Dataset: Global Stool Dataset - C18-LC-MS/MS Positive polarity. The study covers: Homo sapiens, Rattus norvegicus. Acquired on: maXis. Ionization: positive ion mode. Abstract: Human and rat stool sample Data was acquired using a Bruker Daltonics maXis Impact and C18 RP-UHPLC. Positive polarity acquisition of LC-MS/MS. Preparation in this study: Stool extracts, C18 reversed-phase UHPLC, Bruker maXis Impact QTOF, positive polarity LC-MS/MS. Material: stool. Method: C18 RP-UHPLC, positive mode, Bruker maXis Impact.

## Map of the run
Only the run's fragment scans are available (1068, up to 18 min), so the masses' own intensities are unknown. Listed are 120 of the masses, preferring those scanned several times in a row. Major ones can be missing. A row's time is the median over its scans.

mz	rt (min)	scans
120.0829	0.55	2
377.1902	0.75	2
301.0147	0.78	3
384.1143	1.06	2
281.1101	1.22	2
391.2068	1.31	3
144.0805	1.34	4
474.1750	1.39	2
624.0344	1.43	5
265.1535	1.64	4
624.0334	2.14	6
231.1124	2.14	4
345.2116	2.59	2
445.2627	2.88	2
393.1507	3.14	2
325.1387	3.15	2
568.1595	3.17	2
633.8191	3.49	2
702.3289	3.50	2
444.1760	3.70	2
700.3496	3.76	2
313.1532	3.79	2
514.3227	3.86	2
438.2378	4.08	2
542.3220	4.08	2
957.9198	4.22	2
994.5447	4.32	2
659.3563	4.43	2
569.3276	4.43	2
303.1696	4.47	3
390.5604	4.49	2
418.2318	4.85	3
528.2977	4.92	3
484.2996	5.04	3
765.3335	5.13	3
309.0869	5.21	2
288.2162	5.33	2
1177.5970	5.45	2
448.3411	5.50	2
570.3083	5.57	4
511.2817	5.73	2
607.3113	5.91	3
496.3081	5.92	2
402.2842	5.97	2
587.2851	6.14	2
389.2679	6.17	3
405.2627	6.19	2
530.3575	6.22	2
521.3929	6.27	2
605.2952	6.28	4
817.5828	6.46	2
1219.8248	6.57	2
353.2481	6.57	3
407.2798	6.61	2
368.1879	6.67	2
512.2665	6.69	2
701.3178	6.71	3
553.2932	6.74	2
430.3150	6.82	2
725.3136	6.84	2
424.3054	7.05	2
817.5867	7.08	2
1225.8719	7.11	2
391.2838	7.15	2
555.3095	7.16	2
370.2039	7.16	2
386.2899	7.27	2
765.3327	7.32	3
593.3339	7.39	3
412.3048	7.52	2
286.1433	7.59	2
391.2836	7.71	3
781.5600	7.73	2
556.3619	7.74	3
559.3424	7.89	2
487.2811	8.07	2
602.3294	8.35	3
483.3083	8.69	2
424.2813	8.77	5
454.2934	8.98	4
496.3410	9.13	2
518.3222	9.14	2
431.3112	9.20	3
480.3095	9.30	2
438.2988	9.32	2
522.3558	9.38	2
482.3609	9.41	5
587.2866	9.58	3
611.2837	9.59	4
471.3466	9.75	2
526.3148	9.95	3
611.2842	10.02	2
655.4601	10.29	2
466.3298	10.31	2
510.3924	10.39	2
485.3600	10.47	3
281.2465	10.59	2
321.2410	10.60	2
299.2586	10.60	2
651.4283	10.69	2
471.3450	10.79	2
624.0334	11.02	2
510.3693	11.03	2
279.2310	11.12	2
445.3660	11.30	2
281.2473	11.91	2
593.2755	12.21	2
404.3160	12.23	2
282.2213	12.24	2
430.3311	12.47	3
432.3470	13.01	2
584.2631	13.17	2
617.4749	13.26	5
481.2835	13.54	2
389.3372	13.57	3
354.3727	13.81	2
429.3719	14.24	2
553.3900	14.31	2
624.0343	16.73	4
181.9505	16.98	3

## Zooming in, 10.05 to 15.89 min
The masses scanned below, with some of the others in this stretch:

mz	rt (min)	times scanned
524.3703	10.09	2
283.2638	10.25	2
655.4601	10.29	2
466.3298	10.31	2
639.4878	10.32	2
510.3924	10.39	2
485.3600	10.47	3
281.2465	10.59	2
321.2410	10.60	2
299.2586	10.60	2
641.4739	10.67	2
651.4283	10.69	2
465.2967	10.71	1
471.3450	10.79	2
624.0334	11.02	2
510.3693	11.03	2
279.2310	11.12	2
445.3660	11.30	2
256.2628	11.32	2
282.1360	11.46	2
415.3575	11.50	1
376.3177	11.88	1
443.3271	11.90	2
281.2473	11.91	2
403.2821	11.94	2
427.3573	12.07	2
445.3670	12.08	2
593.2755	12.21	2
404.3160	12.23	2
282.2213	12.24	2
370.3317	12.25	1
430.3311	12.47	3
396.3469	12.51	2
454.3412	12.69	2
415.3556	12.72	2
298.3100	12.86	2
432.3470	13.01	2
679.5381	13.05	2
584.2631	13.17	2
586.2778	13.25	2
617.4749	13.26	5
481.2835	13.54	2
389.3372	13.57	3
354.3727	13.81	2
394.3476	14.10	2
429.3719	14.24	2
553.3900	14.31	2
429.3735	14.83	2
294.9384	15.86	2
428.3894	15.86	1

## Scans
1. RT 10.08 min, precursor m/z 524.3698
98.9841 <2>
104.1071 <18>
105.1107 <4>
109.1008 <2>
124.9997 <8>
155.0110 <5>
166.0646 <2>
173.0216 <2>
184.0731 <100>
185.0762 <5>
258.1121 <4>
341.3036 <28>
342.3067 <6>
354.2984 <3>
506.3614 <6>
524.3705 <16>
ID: [M+H]+ of LPC 18:0, C26H54NO7P (rule-based lipid annotation).
Peak assignments: 104.1071 = C5H14NO+; 124.9997 = C2H6O4P+; 155.0110 = C3H8O5P+; 184.0731 = C5H15NO4P+; 341.3036 = C21H41O3+; 506.3614 = C26H53NO6P+ (loss of H2O); 524.3705 = C26H55NO7P+ (precursor)

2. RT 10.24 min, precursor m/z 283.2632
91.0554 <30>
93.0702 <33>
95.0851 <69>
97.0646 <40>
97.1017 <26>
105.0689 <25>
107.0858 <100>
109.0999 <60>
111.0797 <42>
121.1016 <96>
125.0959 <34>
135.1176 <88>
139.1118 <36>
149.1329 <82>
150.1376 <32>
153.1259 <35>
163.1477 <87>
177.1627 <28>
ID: Likely formula C18H34O2 ([M+H]+, ion C18H35O2+).
Peak assignments: 93.0702 = C7H9+; 95.0851 = C7H11+; 97.0646 = C6H9O+; 97.1017 = C7H13+; 105.0689 = C8H9+; 107.0858 = C8H11+; 109.0999 = C8H13+; 111.0797 = C7H11O+; 121.1016 = C9H13+; 125.0959 = C8H13O+; 135.1176 = C10H15+; 139.1118 = C9H15O+; 149.1329 = C11H17+

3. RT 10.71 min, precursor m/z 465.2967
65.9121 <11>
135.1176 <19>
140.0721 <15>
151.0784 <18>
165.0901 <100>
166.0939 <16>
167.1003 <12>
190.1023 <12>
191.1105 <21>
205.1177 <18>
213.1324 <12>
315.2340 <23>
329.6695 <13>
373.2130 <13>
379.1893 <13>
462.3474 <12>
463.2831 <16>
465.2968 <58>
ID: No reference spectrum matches. No formula scored well. Small ions: 135.1176 C10H15+.

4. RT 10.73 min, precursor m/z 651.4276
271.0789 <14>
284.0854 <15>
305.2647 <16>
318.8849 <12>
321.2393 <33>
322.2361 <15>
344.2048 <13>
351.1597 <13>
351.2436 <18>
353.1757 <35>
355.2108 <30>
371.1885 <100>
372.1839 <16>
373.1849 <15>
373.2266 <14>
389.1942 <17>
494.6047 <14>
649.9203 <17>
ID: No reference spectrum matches. No formula scored well.

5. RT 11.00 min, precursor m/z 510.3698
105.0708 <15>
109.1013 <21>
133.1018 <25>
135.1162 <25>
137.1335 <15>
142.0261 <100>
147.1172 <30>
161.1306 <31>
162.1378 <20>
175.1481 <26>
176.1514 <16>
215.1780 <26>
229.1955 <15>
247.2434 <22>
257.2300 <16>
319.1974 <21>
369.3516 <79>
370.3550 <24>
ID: [M+H]+ of C29H52NO4P; best candidate, uncertain: CC(C)CCCC(C)C1CCC2C3CC=C4CC(OP(=O)(O)OCCN)CCC4(C)C3CCC12C. Likely class: Steroids and steroid derivatives.
Peak assignments: 109.1013 = C8H13+; 133.1018 = C10H13+; 135.1162 = C10H15+; 142.0261 = C2H9NO4P+; 147.1172 = C11H15+; 175.1481 = C13H19+; 215.1780 = C16H23+; 229.1955 = C17H25+; 369.3516 = C27H45+
Chance of each structure for C29H52NO4P [M+H]+: CC(C)CCCC(C)C1CCC2C3CC=C4CC(OP(=O)(O)OCCN)CCC4(C)C3CCC12C, p=54%; CC(C)CCCC(C)C1CCC2C3CC=C4CC(NCCOP(=O)(O)O)CCC4(C)C3CCC12C (in silico), p=4%; something else, p=42%

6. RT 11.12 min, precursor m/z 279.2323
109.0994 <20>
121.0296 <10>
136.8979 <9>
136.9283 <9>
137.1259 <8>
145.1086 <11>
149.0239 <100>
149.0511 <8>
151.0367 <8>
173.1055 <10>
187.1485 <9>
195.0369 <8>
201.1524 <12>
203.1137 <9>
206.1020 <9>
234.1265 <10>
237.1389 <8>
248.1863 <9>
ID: Ion formula C18H31O2+; adduct and structure open. A better scan would help confirm this. Much of the strong signal is not assigned to this ion.

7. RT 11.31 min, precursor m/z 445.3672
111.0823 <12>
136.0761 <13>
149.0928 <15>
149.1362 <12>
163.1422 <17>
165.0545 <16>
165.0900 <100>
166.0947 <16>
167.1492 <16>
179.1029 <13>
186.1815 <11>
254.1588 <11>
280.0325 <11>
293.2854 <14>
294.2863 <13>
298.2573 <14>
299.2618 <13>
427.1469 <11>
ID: Tentative composition C29H49O3+. Much of the strong signal is not assigned to this ion.

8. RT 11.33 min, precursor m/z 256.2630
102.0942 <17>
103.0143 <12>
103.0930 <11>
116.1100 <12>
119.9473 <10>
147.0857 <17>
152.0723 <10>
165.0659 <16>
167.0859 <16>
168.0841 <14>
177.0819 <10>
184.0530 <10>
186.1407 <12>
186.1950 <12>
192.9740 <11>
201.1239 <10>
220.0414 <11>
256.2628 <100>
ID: Tentative composition C16H34NO+. A better scan would help confirm this. Much of the strong signal is not assigned to this ion.

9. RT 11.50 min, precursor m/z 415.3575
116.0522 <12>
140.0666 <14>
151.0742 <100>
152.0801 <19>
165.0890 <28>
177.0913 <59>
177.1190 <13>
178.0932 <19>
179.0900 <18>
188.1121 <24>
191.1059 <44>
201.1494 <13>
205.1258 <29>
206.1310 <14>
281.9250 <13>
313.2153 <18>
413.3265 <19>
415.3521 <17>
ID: Tentative composition C28H47O2+. Much of the strong signal is not assigned to this ion.

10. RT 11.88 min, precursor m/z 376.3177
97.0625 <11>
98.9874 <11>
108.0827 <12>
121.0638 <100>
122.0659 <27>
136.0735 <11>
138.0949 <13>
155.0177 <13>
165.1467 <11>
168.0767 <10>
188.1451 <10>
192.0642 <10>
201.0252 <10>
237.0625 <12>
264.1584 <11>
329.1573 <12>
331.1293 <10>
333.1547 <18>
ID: Tentative composition C24H42NO2+. A better scan would help confirm this. Much of the strong signal is not assigned to this ion.

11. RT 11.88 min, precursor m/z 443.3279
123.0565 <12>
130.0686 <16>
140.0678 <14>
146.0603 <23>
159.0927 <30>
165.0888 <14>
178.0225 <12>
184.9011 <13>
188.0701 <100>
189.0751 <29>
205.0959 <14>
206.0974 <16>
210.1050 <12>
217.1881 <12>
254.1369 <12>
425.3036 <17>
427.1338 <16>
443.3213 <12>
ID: Tentatively C16:0 N-Acyl Tryptophan, CCCCCCCCCCCCCCCC(=O)NC(Cc1c[nH]c2ccccc12)C(=O)O or a related isomer (C27H42N2O3, [M+H]+).

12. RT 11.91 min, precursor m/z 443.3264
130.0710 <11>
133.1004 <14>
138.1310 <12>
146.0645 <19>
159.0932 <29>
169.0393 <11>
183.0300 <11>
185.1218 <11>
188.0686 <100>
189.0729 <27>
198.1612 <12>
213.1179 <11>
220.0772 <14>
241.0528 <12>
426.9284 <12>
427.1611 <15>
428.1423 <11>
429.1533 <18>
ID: Ion formula C27H43N2O3+; adduct and structure open. Much of the strong signal is not assigned to this ion.

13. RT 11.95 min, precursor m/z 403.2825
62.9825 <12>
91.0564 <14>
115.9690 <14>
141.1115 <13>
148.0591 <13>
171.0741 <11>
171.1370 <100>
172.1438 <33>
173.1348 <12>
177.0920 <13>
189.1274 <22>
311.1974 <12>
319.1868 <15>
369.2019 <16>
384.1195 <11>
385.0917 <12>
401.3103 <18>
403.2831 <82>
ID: Tentative composition C25H39O4+. A better scan would help confirm this. Much of the strong signal is not assigned to this ion.

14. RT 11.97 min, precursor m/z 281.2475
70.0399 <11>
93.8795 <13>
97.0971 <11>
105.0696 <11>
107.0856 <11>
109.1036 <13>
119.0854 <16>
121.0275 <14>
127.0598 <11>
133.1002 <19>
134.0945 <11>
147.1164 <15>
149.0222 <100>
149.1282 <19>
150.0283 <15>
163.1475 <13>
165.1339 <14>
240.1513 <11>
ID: Tentative composition C18H33O2+. Much of the strong signal is not assigned to this ion.

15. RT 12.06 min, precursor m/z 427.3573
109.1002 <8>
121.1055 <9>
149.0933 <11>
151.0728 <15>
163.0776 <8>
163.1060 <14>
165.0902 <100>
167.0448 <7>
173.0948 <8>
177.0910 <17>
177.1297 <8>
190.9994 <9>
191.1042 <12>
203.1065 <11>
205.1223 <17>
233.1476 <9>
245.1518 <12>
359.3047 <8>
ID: Ion formula C29H47O2+; adduct and structure open. Likely class: Prenol lipids.
Peak assignments: 109.1002 = C8H13+; 165.0902 = C10H13O2+; 173.0948 = C12H13O+; 177.0910 = C11H13O2+; 203.1065 = C13H15O2+; 205.1223 = C13H17O2+; 245.1518 = C16H21O2+
Chance of each structure for C29H46O2 [M+H]+: CC(C)=CCCC(C)=CCCC(C)CCCC1(C)CCc2c(C)c(O)c(C)c(C)c2O1, p=13%; CC(C)=CCCC(C)CCCC(C)=CCCC1(C)CCc2c(C)c(O)c(C)c(C)c2O1 (in silico), p=4%; something else, p=83%

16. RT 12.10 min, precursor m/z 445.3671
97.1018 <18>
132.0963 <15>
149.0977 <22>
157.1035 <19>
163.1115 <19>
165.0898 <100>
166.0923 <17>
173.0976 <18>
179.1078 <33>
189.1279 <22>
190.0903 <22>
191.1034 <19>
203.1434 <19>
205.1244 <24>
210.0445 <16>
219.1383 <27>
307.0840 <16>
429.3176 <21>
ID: Tentative composition C29H49O3+. Much of the strong signal is not assigned to this ion.

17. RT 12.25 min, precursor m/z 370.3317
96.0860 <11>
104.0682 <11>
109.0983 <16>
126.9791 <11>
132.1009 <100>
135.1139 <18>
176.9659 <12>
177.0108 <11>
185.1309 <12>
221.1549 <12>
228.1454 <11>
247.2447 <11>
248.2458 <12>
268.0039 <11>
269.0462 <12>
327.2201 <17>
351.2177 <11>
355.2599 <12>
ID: Tentative composition C22H44NO3+. Much of the strong signal is not assigned to this ion.

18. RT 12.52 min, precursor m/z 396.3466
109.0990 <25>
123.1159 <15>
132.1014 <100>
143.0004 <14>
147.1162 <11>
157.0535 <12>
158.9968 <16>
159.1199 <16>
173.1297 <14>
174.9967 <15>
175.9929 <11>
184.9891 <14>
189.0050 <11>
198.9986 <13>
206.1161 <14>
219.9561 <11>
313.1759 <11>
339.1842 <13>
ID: Tentative composition C24H46NO3+. Much of the strong signal is not assigned to this ion.

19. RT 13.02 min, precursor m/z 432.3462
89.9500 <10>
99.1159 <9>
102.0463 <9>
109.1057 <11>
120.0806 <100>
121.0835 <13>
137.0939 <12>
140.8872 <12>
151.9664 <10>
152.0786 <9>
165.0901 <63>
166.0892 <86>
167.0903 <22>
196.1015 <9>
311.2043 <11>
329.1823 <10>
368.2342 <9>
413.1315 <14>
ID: Ion formula C27H46NO3+; adduct and structure open. Much of the strong signal is not assigned to this ion.

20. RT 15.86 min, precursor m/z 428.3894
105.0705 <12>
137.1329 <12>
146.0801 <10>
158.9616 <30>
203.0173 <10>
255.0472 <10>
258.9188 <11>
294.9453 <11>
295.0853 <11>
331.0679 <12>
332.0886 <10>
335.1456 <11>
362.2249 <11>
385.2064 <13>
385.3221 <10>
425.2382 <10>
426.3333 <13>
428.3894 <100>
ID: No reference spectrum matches. No formula scored well. Small ions: 146.0801 C6H12NO3+, 137.1329 C10H17+, 105.0705 C8H9+.

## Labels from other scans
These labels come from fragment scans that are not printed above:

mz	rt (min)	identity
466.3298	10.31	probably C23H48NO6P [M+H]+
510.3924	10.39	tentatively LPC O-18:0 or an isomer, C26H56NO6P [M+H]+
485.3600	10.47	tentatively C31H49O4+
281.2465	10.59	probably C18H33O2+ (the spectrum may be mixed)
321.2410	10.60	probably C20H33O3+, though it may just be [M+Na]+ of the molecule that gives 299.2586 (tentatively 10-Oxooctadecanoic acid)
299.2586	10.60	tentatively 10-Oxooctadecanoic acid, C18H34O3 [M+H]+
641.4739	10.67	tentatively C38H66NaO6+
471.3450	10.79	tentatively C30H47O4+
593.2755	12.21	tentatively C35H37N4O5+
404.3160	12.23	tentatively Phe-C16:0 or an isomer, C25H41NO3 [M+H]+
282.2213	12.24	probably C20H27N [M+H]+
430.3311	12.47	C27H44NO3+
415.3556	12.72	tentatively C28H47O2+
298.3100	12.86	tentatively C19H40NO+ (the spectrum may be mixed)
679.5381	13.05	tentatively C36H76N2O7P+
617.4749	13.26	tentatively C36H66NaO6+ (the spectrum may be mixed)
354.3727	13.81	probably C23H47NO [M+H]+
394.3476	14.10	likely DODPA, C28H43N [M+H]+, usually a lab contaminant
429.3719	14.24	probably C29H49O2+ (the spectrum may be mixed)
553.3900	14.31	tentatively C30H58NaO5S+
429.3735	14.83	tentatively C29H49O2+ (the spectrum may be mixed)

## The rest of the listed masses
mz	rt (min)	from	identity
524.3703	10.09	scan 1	LPC 18:0, C26H54NO7P [M+H]+
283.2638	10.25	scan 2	probably C18H34O2 [M+H]+
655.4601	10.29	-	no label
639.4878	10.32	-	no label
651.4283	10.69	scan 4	no label
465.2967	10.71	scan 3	no label
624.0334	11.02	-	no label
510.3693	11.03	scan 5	tentatively CC(C)CCCC(C)C1CCC2C3CC=C4CC(OP(=O)(O)OCCN)CCC4(C)C3CCC12C, C29H52NO4P [M+H]+
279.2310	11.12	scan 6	probably C18H31O2+ (the spectrum may be mixed)
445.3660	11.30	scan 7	tentatively C29H49O3+ (the spectrum may be mixed)
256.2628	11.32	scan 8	tentatively C16H34NO+ (the spectrum may be mixed)
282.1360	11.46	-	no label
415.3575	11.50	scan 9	tentatively C28H47O2+ (the spectrum may be mixed)
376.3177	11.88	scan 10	tentatively C24H42NO2+ (the spectrum may be mixed)
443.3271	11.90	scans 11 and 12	tentatively C16:0 N-Acyl Tryptophan or an isomer, C27H42N2O3 [M+H]+
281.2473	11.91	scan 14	tentatively C18H33O2+ (the spectrum may be mixed)
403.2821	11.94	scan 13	tentatively C25H39O4+ (the spectrum may be mixed)
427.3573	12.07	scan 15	C29H47O2+
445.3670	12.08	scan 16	tentatively C29H49O3+ (the spectrum may be mixed)
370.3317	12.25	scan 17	tentatively C22H44NO3+ (the spectrum may be mixed)
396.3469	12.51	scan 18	tentatively C24H46NO3+ (the spectrum may be mixed)
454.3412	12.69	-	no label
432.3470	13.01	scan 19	probably C27H46NO3+ (the spectrum may be mixed)
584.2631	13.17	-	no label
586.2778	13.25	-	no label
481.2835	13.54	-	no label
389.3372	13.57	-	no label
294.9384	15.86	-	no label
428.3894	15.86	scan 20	no label